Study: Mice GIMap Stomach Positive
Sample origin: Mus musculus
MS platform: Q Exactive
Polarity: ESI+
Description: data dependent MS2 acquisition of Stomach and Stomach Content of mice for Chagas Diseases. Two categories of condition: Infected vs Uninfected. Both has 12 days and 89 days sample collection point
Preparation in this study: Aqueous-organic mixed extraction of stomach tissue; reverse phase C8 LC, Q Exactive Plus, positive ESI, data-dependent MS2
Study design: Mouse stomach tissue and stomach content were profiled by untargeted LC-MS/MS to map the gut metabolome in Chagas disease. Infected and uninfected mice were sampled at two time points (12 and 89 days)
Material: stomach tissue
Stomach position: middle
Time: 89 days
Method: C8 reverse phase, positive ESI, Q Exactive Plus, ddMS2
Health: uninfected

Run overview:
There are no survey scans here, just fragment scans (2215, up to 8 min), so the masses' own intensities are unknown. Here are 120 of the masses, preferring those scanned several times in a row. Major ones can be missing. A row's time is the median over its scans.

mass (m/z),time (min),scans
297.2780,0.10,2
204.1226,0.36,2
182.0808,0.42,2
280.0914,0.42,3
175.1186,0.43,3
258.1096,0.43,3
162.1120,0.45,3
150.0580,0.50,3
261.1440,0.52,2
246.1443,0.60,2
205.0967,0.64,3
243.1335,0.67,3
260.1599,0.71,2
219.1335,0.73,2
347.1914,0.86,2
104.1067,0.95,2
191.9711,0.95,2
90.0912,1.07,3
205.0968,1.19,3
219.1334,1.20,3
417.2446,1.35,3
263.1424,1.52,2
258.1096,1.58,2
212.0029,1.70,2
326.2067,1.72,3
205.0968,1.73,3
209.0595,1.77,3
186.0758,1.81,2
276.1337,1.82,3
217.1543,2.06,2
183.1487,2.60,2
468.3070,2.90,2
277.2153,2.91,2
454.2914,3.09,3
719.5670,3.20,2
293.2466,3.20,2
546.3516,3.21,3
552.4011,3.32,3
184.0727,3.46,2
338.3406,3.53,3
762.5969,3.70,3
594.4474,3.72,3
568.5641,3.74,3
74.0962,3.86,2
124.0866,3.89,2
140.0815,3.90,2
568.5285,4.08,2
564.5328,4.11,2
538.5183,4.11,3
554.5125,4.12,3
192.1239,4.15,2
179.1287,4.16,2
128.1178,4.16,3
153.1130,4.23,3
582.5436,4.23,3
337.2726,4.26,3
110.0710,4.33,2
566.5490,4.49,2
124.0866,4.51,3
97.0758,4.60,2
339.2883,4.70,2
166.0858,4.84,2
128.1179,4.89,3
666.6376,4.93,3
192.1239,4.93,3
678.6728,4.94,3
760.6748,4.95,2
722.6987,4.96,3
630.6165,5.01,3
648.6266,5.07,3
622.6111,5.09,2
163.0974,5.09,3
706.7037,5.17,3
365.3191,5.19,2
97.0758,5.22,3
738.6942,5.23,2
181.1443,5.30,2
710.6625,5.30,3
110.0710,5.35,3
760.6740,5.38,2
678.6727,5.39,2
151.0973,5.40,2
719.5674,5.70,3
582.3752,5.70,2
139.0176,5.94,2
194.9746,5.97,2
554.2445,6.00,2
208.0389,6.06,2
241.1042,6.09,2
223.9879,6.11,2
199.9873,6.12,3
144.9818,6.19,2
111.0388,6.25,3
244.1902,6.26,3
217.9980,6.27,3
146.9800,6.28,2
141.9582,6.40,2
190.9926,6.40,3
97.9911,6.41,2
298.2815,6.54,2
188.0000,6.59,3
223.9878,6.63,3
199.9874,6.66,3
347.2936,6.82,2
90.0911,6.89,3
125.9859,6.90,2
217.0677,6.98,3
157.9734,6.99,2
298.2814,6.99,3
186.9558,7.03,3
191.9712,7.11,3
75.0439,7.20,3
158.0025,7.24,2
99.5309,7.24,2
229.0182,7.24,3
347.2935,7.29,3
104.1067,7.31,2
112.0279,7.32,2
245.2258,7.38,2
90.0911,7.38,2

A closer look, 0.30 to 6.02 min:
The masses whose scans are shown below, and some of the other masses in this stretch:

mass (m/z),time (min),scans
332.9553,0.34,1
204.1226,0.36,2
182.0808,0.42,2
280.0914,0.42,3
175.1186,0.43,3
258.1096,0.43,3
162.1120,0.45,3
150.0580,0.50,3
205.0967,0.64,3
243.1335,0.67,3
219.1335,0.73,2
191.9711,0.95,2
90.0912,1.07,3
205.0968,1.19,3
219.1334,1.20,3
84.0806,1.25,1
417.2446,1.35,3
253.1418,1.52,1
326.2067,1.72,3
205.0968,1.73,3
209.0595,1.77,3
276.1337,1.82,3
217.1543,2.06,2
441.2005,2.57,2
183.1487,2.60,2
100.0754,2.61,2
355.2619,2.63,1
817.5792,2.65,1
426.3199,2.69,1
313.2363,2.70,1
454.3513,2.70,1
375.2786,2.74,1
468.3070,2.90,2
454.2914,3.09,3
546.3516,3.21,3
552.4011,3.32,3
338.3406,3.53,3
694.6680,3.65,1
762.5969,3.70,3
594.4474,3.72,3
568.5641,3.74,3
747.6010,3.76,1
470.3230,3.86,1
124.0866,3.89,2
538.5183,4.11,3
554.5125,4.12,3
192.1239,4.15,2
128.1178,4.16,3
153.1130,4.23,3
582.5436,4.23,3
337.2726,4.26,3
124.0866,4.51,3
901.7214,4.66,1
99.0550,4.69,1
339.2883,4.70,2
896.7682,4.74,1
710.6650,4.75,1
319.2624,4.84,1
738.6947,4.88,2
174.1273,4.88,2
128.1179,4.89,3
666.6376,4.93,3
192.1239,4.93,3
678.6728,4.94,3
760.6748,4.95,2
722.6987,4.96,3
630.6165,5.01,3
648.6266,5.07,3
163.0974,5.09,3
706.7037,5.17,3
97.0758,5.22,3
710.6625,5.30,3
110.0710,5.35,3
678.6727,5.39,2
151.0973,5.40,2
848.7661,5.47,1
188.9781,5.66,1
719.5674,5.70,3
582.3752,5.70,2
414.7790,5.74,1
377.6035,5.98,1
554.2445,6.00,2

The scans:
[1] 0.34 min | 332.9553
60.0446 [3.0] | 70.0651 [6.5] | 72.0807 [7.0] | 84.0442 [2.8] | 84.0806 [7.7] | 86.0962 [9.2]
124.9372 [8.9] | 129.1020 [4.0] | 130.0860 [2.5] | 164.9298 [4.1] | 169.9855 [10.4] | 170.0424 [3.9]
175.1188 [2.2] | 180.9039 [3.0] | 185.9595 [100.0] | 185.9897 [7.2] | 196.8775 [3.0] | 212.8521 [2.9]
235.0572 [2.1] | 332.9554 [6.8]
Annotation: Fragments with one fitting formula: 86.0962 C5H12N+, 84.0806 C5H10N+, 72.0807 C4H10N+, 70.0651 C4H8N+.

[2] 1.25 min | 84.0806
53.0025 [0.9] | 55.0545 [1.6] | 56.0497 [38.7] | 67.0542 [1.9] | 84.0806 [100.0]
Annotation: Ion formula C5H10N+; adduct and structure open. This scan alone may not settle the call. Confidence 0.98.
Peak formulas, by exact mass:
- 55.0545 = C4H7+ (CH3N lost)
- 56.0497 = C3H6N+ (C2H4 lost)
- 67.0542 = C5H7+ (NH3 lost)
- 84.0806 = precursor

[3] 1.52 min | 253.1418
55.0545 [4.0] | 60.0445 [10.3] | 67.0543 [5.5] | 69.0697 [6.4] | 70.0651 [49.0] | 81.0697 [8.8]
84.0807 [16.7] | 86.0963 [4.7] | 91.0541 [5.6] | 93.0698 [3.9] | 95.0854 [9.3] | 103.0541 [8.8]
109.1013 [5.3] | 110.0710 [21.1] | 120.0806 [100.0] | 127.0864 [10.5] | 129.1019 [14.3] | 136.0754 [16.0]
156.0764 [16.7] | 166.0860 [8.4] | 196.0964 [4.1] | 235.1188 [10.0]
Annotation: Fragments with one fitting formula: 156.0764 C6H10N3O2+, 129.1019 C6H13N2O+, 120.0806 C8H10N+, 110.0710 C5H8N3+, 109.1013 C8H13+, 103.0541 C8H7+, 95.0854 C7H11+, 91.0541 C7H7+, 84.0807 C5H10N+, 81.0697 C6H9+, 70.0651 C4H8N+, 69.0697 C5H9+, 67.0543 C5H7+, 60.0445 C2H6NO+. Often a marker: 120.0806 (phenylalanine immonium), 110.0710 (histidine immonium), 84.0807 (lysine or pipecolate immonium); isomers are possible.

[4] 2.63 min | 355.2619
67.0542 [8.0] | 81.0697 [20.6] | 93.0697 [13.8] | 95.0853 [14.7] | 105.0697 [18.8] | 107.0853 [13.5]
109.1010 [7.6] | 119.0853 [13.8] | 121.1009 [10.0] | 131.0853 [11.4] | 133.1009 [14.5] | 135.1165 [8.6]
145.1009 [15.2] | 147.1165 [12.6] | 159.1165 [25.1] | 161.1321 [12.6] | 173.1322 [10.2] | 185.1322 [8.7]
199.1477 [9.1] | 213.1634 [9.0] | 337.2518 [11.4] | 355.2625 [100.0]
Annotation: Ion formula C24H35O2+; adduct and structure open. Confidence 1.00. Likely class: Steroids and steroid derivatives. May be an in-source fragment.
Peak formulas, by exact mass:
- 67.0542 = C5H7+
- 81.0697 = C6H9+
- 93.0697 = C7H9+
- 95.0853 = C7H11+
- 105.0697 = C8H9+
- 107.0853 = C8H11+
- 109.1010 = C8H13+
- 119.0853 = C9H11+
- 121.1009 = C9H13+
- 131.0853 = C10H11+
- 133.1009 = C10H13+
- 135.1165 = C10H15+
- 145.1009 = C11H13+
- 147.1165 = C11H15+
- 159.1165 = C12H15+
- 161.1321 = C12H17+
- 173.1322 = C13H17+
- 185.1322 = C14H17+
- 199.1477 = C15H19+
- 213.1634 = C16H21+
- 337.2518 = C24H33O+ (H2O lost)
- 355.2625 = precursor

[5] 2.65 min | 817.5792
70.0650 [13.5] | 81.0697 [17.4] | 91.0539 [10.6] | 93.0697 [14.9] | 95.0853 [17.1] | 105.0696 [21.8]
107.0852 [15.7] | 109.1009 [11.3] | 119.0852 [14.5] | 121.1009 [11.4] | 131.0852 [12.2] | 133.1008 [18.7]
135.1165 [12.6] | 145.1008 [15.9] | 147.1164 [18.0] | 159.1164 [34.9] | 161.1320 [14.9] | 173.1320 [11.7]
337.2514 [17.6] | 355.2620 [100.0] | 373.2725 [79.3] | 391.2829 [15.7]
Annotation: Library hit: cholic acid; C24H40O5; [2M+H]+; CC(CCC(=O)O)C1CCC2C3C(O)CC4CC(O)CCC4(C)C3CC(O)C12C. Stereochemistry is not determined.
Peak formulas, by exact mass:
- 81.0697 = C6H9+
- 91.0539 = C7H7+
- 93.0697 = C7H9+
- 95.0853 = C7H11+
- 105.0696 = C8H9+
- 107.0852 = C8H11+
- 109.1009 = C8H13+
- 119.0852 = C9H11+
- 121.1009 = C9H13+
- 131.0852 = C10H11+
- 133.1008 = C10H13+
- 135.1165 = C10H15+
- 145.1008 = C11H13+
- 147.1164 = C11H15+
- 159.1164 = C12H15+
- 161.1320 = C12H17+
- 173.1320 = C13H17+
- 337.2514 = C24H33O+
- 355.2620 = C24H35O2+
- 373.2725 = C24H37O3+

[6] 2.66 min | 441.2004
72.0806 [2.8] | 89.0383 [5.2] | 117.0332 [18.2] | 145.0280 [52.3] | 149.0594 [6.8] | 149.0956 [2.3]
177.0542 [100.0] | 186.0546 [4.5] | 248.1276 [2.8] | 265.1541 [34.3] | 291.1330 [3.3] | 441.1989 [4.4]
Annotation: Tentative: Diferuloyl putrescine (C24H28N2O6, [M+H]+), COc1cc(C=CC(=O)NCCCCNC(=O)C=Cc2ccc(O)c(OC)c2)ccc1O, or a close isomer. (Benzenoids / Phenols).
Peak formulas, by exact mass:
- 117.0332 = C8H5O+
- 145.0280 = C9H5O2+
- 149.0594 = C9H9O2+
- 177.0542 = C10H9O3+
- 248.1276 = C14H18NO3+
- 265.1541 = C14H21N2O3+
- 441.1989 = precursor

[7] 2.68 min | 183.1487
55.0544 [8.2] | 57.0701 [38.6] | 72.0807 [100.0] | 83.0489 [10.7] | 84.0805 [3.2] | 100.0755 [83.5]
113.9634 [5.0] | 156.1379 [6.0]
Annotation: Ion formula C10H19N2O+; adduct and structure open. Confidence 1.00.
Peak formulas, by exact mass:
- 55.0544 = C4H7+
- 57.0701 = C4H9+
- 72.0807 = C4H10N+
- 83.0489 = C5H7O+
- 100.0755 = C5H10NO+ (C5H9N lost)
- 156.1379 = C9H18NO+ (HCN lost)

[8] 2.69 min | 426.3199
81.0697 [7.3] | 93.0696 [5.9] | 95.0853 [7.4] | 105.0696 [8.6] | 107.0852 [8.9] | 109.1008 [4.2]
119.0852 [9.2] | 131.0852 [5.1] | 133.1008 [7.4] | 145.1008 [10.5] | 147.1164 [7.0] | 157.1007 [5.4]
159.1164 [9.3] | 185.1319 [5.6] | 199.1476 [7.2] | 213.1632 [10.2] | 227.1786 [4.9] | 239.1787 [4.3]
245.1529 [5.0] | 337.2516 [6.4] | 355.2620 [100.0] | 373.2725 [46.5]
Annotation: Elutes with scan 5, and the two masses fit one molecule, C24H40O5, as [2M+H]+ there and [M+NH4]+ here. [M+NH4]+, C24H40O5, CC(CCC(=O)O)C1CCC2C3C(O)CC4CC(O)CCC4(C)C3CC(O)C12C, cholic acid [level 2] Regioisomers cannot be ruled out by MS2. Belongs to Steroids and steroid derivatives.
Peak formulas, by exact mass:
- 81.0697 = C6H9+
- 93.0696 = C7H9+
- 95.0853 = C7H11+
- 105.0696 = C8H9+
- 107.0852 = C8H11+
- 109.1008 = C8H13+
- 119.0852 = C9H11+
- 131.0852 = C10H11+
- 133.1008 = C10H13+
- 145.1008 = C11H13+
- 147.1164 = C11H15+
- 157.1007 = C12H13+
- 159.1164 = C12H15+
- 185.1319 = C14H17+
- 199.1476 = C15H19+
- 213.1632 = C16H21+
- 227.1786 = C17H23+
- 337.2516 = C24H33O+
- 355.2620 = C24H35O2+
- 373.2725 = C24H37O3+ (2 H2O + NH3 lost)

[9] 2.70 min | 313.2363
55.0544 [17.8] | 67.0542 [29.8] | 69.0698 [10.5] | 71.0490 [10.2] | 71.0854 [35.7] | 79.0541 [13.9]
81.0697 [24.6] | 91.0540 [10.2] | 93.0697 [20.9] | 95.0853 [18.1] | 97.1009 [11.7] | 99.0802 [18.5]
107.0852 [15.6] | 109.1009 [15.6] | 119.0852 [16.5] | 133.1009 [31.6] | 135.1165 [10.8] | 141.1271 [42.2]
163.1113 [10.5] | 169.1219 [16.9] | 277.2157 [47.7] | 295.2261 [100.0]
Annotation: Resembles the [M+H]+ spectrum of FA 18:3;O (m/z 295.2268); the precursor differs by +H2O. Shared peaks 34, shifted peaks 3. Ion formula C18H33O4+. Probably water added: a hydrated form, or a less dehydrated ion of the same compound; the site is not known. The formula is firmer than the structure.
Peak formulas, by exact mass:
- 55.0544 = C4H7+
- 67.0542 = C5H7+
- 69.0698 = C5H9+
- 71.0490 = C4H7O+
- 71.0854 = C5H11+
- 79.0541 = C6H7+
- 81.0697 = C6H9+
- 91.0540 = C7H7+
- 93.0697 = C7H9+
- 95.0853 = C7H11+
- 97.1009 = C7H13+
- 99.0802 = C6H11O+
- 107.0852 = C8H11+
- 109.1009 = C8H13+
- 119.0852 = C9H11+
- 133.1009 = C10H13+
- 135.1165 = C10H15+
- 141.1271 = C9H17O+
- 163.1113 = C11H15O+
- 169.1219 = C10H17O2+
- 277.2157 = C18H29O2+ (2 H2O lost)
- 295.2261 = C18H31O3+ (H2O lost)

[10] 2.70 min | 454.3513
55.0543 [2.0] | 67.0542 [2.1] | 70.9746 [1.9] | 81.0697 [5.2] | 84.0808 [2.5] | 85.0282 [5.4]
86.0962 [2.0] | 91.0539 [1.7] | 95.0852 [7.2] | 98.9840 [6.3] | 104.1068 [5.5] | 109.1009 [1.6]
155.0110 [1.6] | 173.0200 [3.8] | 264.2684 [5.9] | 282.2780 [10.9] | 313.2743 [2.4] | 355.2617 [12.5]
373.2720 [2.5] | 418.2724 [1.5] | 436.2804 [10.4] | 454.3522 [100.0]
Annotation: Lipid: CAR 19:2;O (C26H47NO5, [M+H]+). Only the carbons, unsaturation and extra oxygens of the chain are known.
Peak formulas, by exact mass:
- 55.0543 = C4H7+
- 67.0542 = C5H7+
- 81.0697 = C6H9+
- 84.0808 = C5H10N+
- 85.0282 = C4H5O2+
- 86.0962 = C5H12N+
- 91.0539 = C7H7+
- 95.0852 = C7H11+
- 104.1068 = C5H14NO+
- 109.1009 = C8H13+
- 264.2684 = C18H34N+
- 282.2780 = C18H36NO+
- 355.2617 = C24H35O2+
- 373.2720 = C24H37O3+
- 454.3522 = precursor

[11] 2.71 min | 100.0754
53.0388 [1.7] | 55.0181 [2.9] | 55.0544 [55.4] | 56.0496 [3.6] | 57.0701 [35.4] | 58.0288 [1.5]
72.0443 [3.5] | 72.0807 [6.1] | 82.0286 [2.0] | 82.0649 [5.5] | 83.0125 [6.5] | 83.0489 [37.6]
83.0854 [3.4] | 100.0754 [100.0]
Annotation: Ion formula C5H10NO+; adduct and structure open. Confidence 1.00.
Peak formulas, by exact mass:
- 55.0181 = C3H3O+ (C2H7N lost)
- 55.0544 = C4H7+ (CH3NO lost)
- 56.0496 = C3H6N+ (C2H4O lost)
- 57.0701 = C4H9+ (HNCO lost)
- 72.0443 = C3H6NO+ (C2H4 lost)
- 72.0807 = C4H10N+ (CO lost)
- 82.0649 = C5H8N+ (H2O lost)
- 83.0489 = C5H7O+ (NH3 lost)
- 100.0754 = precursor

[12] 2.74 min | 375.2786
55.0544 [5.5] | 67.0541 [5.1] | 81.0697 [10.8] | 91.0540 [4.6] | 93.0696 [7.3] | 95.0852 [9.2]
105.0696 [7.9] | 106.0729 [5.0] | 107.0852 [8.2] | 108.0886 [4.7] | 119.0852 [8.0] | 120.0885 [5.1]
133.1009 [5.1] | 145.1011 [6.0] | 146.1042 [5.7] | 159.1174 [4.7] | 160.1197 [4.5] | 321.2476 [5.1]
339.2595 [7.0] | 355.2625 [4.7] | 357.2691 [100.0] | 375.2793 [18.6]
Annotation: Mass differences fit H2O to 357.2691. Fragments with one fitting formula: 145.1011 C11H13+, 133.1009 C10H13+, 119.0852 C9H11+, 107.0852 C8H11+, 105.0696 C8H9+, 95.0852 C7H11+, 93.0696 C7H9+, 81.0697 C6H9+, 67.0541 C5H7+, 55.0544 C4H7+.

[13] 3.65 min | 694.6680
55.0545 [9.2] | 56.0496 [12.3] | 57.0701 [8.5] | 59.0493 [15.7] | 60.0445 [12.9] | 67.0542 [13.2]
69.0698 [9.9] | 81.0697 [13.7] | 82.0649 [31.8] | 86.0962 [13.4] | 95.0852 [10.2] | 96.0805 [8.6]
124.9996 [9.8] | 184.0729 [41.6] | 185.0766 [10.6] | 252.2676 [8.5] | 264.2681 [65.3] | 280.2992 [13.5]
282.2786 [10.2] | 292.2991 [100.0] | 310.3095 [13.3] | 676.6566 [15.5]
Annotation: Mass differences fit H2O to 676.6566. Fragments with one fitting formula: 96.0805 C6H10N+, 95.0852 C7H11+, 86.0962 C5H12N+, 82.0649 C5H8N+, 81.0697 C6H9+, 69.0698 C5H9+, 67.0542 C5H7+, 60.0445 C2H6NO+, 59.0493 C3H7O+, 57.0701 C4H9+, 56.0496 C3H6N+, 55.0545 C4H7+.

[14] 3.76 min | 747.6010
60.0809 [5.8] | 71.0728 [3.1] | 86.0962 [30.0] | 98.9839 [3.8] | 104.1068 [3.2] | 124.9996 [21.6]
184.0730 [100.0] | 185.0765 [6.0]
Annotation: Fragments with one fitting formula: 86.0962 C5H12N+, 60.0809 C3H10N+. Candidate ion formulas, none certain: C41H84N2O7P+, score 0.20.

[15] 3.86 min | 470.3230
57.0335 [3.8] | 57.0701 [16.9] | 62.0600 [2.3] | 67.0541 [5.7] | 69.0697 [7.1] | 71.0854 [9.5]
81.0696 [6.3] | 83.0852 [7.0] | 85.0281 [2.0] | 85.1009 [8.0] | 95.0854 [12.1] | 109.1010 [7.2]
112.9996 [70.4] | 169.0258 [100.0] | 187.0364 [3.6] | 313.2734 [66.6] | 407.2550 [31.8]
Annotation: Ion C22H49NO7P+, likely [M+NH4]+ of C22H45O7P; structure open. Confidence 0.76. Likely class: Glycerophospholipids.
Structure candidates for C22H45O7P [M+NH4]+, most likely first:
- CCCCCCCCCCCCCCCC(=O)OCC(O)COP(=O)(OC)OCC (in silico), p=15%
- CCCCCCCCCCCCCCCCCC(=O)OCC(O)COP(=O)(O)OC, p=6%
- other, p=79%
Peak formulas, by exact mass:
- 57.0701 = C4H9+
- 67.0541 = C5H7+
- 69.0697 = C5H9+
- 71.0854 = C5H11+
- 81.0696 = C6H9+
- 83.0852 = C6H11+
- 85.1009 = C6H13+
- 95.0854 = C7H11+
- 109.1010 = C8H13+
- 112.9996 = CH6O4P+
- 169.0258 = C4H10O5P+
- 313.2734 = C19H37O3+
- 407.2550 = C20H40O6P+

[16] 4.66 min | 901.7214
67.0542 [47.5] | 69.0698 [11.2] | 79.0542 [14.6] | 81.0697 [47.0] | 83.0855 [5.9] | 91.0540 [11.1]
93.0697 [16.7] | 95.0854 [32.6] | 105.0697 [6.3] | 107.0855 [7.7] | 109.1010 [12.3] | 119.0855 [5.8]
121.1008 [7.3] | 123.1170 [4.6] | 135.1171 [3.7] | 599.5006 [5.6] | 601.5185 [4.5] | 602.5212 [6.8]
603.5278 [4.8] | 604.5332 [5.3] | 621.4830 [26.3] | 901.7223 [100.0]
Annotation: Ion formula probably C57H98NaO6+.
Peak formulas, by exact mass:
- 67.0542 = C5H7+
- 69.0698 = C5H9+
- 79.0542 = C6H7+
- 81.0697 = C6H9+
- 83.0855 = C6H11+
- 91.0540 = C7H7+
- 93.0697 = C7H9+
- 95.0854 = C7H11+
- 105.0697 = C8H9+
- 107.0855 = C8H11+
- 109.1010 = C8H13+
- 119.0855 = C9H11+
- 121.1008 = C9H13+
- 123.1170 = C9H15+
- 135.1171 = C10H15+
- 601.5185 = C39H69O4+
- 621.4830 = C39H66NaO4+
- 901.7223 = precursor

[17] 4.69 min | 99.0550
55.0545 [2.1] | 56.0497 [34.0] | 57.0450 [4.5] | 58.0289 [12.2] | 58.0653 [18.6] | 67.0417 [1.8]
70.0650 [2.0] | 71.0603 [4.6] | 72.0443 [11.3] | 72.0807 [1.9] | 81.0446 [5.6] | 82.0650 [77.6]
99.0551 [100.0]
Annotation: Ion C4H7N2O+, likely [M+H]+ of C4H6N2O; structure open.

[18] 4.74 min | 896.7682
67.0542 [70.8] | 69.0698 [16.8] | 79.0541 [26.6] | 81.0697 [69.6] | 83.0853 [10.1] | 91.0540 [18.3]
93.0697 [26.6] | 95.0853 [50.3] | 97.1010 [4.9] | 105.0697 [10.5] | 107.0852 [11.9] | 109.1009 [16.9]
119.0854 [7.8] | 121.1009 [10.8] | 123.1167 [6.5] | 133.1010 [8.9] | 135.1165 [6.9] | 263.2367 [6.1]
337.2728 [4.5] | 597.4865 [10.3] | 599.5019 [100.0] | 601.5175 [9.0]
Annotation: triacylglycerol; TG 54:6; C57H98O6; [M+NH4]+.
Peak formulas, by exact mass:
- 67.0542 = C5H7+
- 69.0698 = C5H9+
- 79.0541 = C6H7+
- 81.0697 = C6H9+
- 83.0853 = C6H11+
- 91.0540 = C7H7+
- 93.0697 = C7H9+
- 95.0853 = C7H11+
- 97.1010 = C7H13+
- 105.0697 = C8H9+
- 107.0852 = C8H11+
- 109.1009 = C8H13+
- 119.0854 = C9H11+
- 121.1009 = C9H13+
- 123.1167 = C9H15+
- 133.1010 = C10H13+
- 135.1165 = C10H15+
- 263.2367 = C18H31O+
- 337.2728 = C21H37O3+
- 597.4865 = C39H65O4+
- 599.5019 = C39H67O4+
- 601.5175 = C39H69O4+

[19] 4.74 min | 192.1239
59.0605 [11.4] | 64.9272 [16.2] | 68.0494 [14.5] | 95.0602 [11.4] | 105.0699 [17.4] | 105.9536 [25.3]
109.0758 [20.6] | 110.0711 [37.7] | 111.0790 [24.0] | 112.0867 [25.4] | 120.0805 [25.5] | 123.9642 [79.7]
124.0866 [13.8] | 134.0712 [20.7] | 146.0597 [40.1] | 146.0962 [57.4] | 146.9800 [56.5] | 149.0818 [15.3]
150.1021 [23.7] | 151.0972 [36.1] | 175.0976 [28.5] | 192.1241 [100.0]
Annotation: Ion formula probably C9H14N5+. Confidence 0.57.
Peak formulas, by exact mass:
- 59.0605 = C2H7N2+
- 68.0494 = C4H6N+
- 95.0602 = C5H7N2+ (C4H7N3 lost)
- 109.0758 = C6H9N2+ (C3H5N3 lost)
- 110.0711 = C5H8N3+ (C4H6N2 lost)
- 112.0867 = C5H10N3+ (C4H4N2 lost)
- 124.0866 = C6H10N3+ (C3H4N2 lost)
- 134.0712 = C7H8N3+ (C2H6N2 lost)
- 149.0818 = C7H9N4+ (C2H5N lost)
- 150.1021 = C8H12N3+ (CH2N2 lost)
- 151.0972 = C7H11N4+ (C2H3N lost)
- 175.0976 = C9H11N4+ (NH3 lost)
- 192.1241 = precursor

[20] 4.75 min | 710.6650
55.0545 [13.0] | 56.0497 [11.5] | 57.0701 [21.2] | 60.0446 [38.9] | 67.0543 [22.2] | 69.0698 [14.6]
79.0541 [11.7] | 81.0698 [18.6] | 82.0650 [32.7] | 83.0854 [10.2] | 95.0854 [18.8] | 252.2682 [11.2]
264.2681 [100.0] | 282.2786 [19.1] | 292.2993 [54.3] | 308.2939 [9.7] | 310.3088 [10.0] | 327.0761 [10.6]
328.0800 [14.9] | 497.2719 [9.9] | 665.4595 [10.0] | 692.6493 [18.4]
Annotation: A weak lead: Cer 44:1;O4, C44H87NO5, [M+H]+. Confidence 0.70.
Peak formulas, by exact mass:
- 55.0545 = C4H7+
- 56.0497 = C3H6N+
- 57.0701 = C4H9+
- 60.0446 = C2H6NO+
- 67.0543 = C5H7+
- 69.0698 = C5H9+
- 79.0541 = C6H7+
- 81.0698 = C6H9+
- 82.0650 = C5H8N+
- 83.0854 = C6H11+
- 95.0854 = C7H11+
- 252.2682 = C17H34N+
- 264.2681 = C18H34N+
- 282.2786 = C18H36NO+
- 292.2993 = C20H38N+
- 308.2939 = C20H38NO+
- 310.3088 = C20H40NO+

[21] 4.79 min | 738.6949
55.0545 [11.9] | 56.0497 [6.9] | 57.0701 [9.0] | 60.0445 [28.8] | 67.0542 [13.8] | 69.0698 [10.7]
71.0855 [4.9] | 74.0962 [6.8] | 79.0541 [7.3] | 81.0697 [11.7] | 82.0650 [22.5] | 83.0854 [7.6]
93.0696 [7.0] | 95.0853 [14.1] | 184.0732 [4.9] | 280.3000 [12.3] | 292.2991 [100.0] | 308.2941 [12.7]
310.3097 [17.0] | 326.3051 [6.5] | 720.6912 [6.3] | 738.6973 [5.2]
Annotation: Ion formula probably C46H92NO5+. Confidence 0.71.
Peak formulas, by exact mass:
- 55.0545 = C4H7+
- 56.0497 = C3H6N+
- 57.0701 = C4H9+
- 60.0445 = C2H6NO+
- 67.0542 = C5H7+
- 69.0698 = C5H9+
- 71.0855 = C5H11+
- 74.0962 = C4H12N+
- 79.0541 = C6H7+
- 81.0697 = C6H9+
- 82.0650 = C5H8N+
- 83.0854 = C6H11+
- 93.0696 = C7H9+
- 95.0853 = C7H11+
- 280.3000 = C19H38N+
- 292.2991 = C20H38N+
- 308.2941 = C20H38NO+
- 310.3097 = C20H40NO+
- 326.3051 = C20H40NO2+
- 738.6973 = precursor

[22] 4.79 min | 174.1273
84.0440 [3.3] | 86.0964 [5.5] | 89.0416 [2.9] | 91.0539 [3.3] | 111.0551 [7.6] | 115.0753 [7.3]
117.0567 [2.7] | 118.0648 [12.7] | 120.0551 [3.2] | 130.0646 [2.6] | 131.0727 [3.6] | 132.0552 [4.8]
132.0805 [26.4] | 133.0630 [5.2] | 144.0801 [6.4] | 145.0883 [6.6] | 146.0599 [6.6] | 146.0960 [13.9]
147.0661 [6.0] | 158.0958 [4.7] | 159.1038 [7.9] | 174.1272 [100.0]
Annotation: [M+H]+ of C12H15N; best candidate, uncertain: 2,2,4-Trimethyl-1,2-dihydroquinoline, CC1=CC(C)(C)Nc2ccccc21. Confidence 0.58. Likely class: Quinolines and derivatives.
Structure candidates for C12H15N [M+H]+, most likely first:
- 2,2,4-Trimethyl-1,2-dihydroquinoline, CC1=CC(C)(C)Nc2ccccc21, p=58%
- 2-methyl-1-prop-1-en-2-yl-2,3-dihydroindole, C=C(C)N1c2ccccc2CC1C, p=4%
- other, p=38%
Peak formulas, by exact mass:
- 86.0964 = C5H12N+ (C7H4 lost)
- 91.0539 = C7H7+ (C5H9N lost)
- 117.0567 = C8H7N+•
- 118.0648 = C8H8N+ (C4H8 lost)
- 130.0646 = C9H8N+ (C3H8 lost)
- 131.0727 = C9H9N+•
- 132.0805 = C9H10N+ (C3H6 lost)
- 144.0801 = C10H10N+ (C2H6 lost)
- 145.0883 = C10H11N+•
- 146.0960 = C10H12N+ (C2H4 lost)
- 158.0958 = C11H12N+ (CH4 lost)
- 159.1038 = C11H13N+•
- 174.1272 = precursor

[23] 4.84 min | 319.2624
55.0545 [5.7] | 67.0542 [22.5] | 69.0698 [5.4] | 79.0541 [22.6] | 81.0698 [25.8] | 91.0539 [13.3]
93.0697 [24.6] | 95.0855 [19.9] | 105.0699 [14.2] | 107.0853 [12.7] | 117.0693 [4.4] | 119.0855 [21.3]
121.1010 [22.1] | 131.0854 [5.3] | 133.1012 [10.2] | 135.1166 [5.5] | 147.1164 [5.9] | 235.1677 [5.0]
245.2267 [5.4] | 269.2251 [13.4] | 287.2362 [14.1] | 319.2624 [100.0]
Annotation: A weak lead: FA 20:3;O methyl ester, C21H36O3, [M+H-H2O]+. Confidence 0.73.
Peak formulas, by exact mass:
- 55.0545 = C4H7+
- 67.0542 = C5H7+
- 69.0698 = C5H9+
- 79.0541 = C6H7+
- 81.0698 = C6H9+
- 91.0539 = C7H7+
- 93.0697 = C7H9+
- 95.0855 = C7H11+
- 105.0699 = C8H9+
- 107.0853 = C8H11+
- 117.0693 = C9H9+
- 119.0855 = C9H11+
- 121.1010 = C9H13+
- 131.0854 = C10H11+
- 133.1012 = C10H13+
- 135.1166 = C10H15+
- 147.1164 = C11H15+
- 245.2267 = C18H29+ (C3H6O2 lost)
- 269.2251 = C20H29+
- 287.2362 = C20H31O+ (CH4O lost)
- 319.2624 = precursor

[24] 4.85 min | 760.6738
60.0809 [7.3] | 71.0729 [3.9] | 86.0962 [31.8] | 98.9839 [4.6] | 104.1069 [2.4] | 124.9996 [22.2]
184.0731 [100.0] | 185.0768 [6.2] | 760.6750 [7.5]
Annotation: Fragments with one fitting formula: 86.0962 C5H12N+, 60.0809 C3H10N+.

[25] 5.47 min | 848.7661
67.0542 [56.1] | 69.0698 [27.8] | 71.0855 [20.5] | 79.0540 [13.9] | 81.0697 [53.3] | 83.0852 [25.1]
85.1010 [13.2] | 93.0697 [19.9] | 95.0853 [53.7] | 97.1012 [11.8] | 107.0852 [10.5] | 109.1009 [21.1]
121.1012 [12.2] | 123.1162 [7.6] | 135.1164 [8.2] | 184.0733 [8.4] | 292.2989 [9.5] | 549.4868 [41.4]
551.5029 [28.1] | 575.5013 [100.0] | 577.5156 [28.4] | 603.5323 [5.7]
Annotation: [M+NH4]+ of TG 50:2, C53H98O6 (rule-based lipid annotation). Sum composition; the individual chains are not resolved.
Peak formulas, by exact mass:
- 67.0542 = C5H7+
- 69.0698 = C5H9+
- 71.0855 = C5H11+
- 79.0540 = C6H7+
- 81.0697 = C6H9+
- 83.0852 = C6H11+
- 85.1010 = C6H13+
- 93.0697 = C7H9+
- 95.0853 = C7H11+
- 97.1012 = C7H13+
- 107.0852 = C8H11+
- 109.1009 = C8H13+
- 121.1012 = C9H13+
- 123.1162 = C9H15+
- 135.1164 = C10H15+
- 292.2989 = C20H38N+
- 549.4868 = C35H65O4+
- 551.5029 = C35H67O4+
- 575.5013 = C37H67O4+
- 577.5156 = C37H69O4+
- 603.5323 = C39H71O4+

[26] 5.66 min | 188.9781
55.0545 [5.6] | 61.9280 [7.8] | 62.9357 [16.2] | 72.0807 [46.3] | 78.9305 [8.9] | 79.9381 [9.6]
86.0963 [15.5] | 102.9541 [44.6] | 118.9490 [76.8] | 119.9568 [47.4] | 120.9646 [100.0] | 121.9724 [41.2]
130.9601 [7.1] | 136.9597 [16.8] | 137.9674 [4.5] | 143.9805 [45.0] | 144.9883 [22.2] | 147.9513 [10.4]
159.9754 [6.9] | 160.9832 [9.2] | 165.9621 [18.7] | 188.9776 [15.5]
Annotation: Reads as inorganic or metal-containing ion. Confidence 0.80.

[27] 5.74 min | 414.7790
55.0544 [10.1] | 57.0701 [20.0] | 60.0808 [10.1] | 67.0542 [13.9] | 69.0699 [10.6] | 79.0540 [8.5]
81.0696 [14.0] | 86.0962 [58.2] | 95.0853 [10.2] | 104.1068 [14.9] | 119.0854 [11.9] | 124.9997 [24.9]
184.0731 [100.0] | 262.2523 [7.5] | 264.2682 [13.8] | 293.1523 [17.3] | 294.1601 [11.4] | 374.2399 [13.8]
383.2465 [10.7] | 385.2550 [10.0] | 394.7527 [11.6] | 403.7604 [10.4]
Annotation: Fragments with one fitting formula: 119.0854 C9H11+, 104.1068 C5H14NO+, 95.0853 C7H11+, 86.0962 C5H12N+, 81.0696 C6H9+, 79.0540 C6H7+, 69.0699 C5H9+, 67.0542 C5H7+, 60.0808 C3H10N+, 57.0701 C4H9+, 55.0544 C4H7+.

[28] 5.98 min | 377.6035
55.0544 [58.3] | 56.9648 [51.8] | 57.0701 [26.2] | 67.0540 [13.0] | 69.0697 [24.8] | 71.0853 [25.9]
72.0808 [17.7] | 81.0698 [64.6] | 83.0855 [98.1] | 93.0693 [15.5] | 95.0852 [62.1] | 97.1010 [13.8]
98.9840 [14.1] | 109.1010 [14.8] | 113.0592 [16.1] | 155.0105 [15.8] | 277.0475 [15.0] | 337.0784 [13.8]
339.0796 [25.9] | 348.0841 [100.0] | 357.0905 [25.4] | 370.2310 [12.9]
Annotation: Fragments with one fitting formula: 113.0592 C6H9O2+, 109.1010 C8H13+, 97.1010 C7H13+, 95.0852 C7H11+, 93.0693 C7H9+, 83.0855 C6H11+, 81.0698 C6H9+, 72.0808 C4H10N+, 71.0853 C5H11+, 69.0697 C5H9+, 67.0540 C5H7+, 57.0701 C4H9+, 55.0544 C4H7+.

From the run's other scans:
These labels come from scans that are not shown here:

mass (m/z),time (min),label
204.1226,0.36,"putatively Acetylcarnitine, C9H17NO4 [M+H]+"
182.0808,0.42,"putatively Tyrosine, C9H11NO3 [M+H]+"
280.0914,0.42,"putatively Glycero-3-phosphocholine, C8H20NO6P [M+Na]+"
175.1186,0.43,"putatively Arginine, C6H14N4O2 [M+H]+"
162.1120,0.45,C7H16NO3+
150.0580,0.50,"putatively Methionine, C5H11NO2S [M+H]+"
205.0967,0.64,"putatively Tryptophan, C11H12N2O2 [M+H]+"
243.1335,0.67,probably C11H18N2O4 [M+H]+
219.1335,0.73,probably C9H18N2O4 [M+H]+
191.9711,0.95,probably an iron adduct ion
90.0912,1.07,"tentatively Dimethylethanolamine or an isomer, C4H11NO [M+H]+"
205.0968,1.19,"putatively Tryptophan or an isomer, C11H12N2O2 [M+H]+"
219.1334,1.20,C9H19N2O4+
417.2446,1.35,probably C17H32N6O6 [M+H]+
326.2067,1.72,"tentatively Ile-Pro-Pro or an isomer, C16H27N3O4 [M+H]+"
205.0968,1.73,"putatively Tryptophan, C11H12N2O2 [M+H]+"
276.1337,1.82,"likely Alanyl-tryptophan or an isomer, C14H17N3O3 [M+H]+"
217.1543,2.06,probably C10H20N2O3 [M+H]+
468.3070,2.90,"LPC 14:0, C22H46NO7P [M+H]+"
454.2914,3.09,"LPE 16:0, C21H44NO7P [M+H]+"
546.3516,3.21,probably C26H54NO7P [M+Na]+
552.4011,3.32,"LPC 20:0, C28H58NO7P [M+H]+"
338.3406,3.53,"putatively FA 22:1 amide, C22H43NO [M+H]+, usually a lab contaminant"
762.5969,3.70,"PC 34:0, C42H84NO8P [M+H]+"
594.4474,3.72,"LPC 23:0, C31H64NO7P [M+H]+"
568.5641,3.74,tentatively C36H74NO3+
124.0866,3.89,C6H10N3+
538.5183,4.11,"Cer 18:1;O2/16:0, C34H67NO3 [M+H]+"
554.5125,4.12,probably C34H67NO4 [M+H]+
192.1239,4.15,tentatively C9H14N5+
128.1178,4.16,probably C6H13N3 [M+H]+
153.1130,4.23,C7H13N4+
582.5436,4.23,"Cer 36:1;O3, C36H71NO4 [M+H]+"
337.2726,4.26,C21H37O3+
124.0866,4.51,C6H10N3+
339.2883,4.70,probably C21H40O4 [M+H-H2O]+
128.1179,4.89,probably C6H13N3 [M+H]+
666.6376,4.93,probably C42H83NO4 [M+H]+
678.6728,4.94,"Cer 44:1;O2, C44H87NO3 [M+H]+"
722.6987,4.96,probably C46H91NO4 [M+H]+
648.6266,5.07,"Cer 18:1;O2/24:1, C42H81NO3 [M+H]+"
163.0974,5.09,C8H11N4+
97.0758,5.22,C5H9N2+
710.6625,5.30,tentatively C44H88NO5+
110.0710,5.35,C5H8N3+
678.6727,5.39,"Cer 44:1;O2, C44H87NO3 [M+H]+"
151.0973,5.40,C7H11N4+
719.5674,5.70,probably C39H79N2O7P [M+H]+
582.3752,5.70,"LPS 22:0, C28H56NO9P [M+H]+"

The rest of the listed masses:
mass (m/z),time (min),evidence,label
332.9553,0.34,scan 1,no label
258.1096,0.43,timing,probably [M+H]+ of the molecule that gives 280.0914 (putatively Glycero-3-phosphocholine)
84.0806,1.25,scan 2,probably C5H10N+
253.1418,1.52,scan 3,no label
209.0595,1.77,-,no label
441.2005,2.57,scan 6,"tentatively Diferuloyl putrescine or an isomer, C24H28N2O6 [M+H]+"
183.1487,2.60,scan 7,C10H19N2O+
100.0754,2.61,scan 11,C5H10NO+
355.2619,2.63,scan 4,C24H35O2+
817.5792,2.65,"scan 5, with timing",probably [2M+H]+ of the molecule that gives 426.3199 (putatively cholic acid)
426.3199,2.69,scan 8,"putatively cholic acid, C24H40O5 [M+NH4]+"
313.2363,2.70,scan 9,C18H33O4+
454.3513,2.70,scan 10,"CAR 19:2;O, C26H47NO5 [M+H]+"
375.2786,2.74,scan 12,no label
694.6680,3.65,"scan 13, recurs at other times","no label (perhaps background, or a peak's tail)"
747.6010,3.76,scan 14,no label
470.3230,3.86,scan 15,probably C22H45O7P [M+NH4]+
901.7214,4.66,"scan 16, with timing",probably [M+Na]+ of the molecule that gives 896.7682 (TG 54:6)
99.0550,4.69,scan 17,probably C4H6N2O [M+H]+
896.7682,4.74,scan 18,"TG 54:6, C57H98O6 [M+NH4]+"
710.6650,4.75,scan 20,"tentatively Cer 44:1;O4, C44H87NO5 [M+H]+"
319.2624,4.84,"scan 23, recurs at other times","tentatively FA 20:3;O methyl ester, C21H36O3 [M+H-H2O]+ (perhaps background, or a peak's tail)"
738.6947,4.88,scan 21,tentatively C46H92NO5+
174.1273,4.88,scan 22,"tentatively 2,2,4-Trimethyl-1,2-dihydroquinoline, C12H15N [M+H]+, usually a lab contaminant"
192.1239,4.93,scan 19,tentatively C9H14N5+
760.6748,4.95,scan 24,no label
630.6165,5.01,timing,probably [M+H-H2O]+ of the molecule that gives 648.6266 (Cer 18:1;O2/24:1)
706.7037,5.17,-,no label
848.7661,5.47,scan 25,"TG 50:2, C53H98O6 [M+NH4]+"
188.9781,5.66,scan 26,probably an inorganic or metal-containing ion
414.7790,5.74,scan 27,no label
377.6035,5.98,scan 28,no label
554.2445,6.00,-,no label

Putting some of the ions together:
- At 0.42 min, 2 masses probably come from one molecule, putatively Glycero-3-phosphocholine (C8H20NO6P): 280.0914 [M+Na]+ and 258.1096 [M+H]+.
- At 2.69 min, 2 masses probably come from one molecule, putatively cholic acid (C24H40O5): 426.3199 [M+NH4]+ and 817.5792 [2M+H]+.
- At 4.74 min, 2 masses probably come from one molecule, TG 54:6 (C57H98O6): 896.7682 [M+NH4]+ and 901.7214 [M+Na]+.
- At 5.07 min, 2 masses probably come from one molecule, Cer 18:1;O2/24:1 (C42H81NO3): 648.6266 [M+H]+ and 630.6165 [M+H-H2O]+.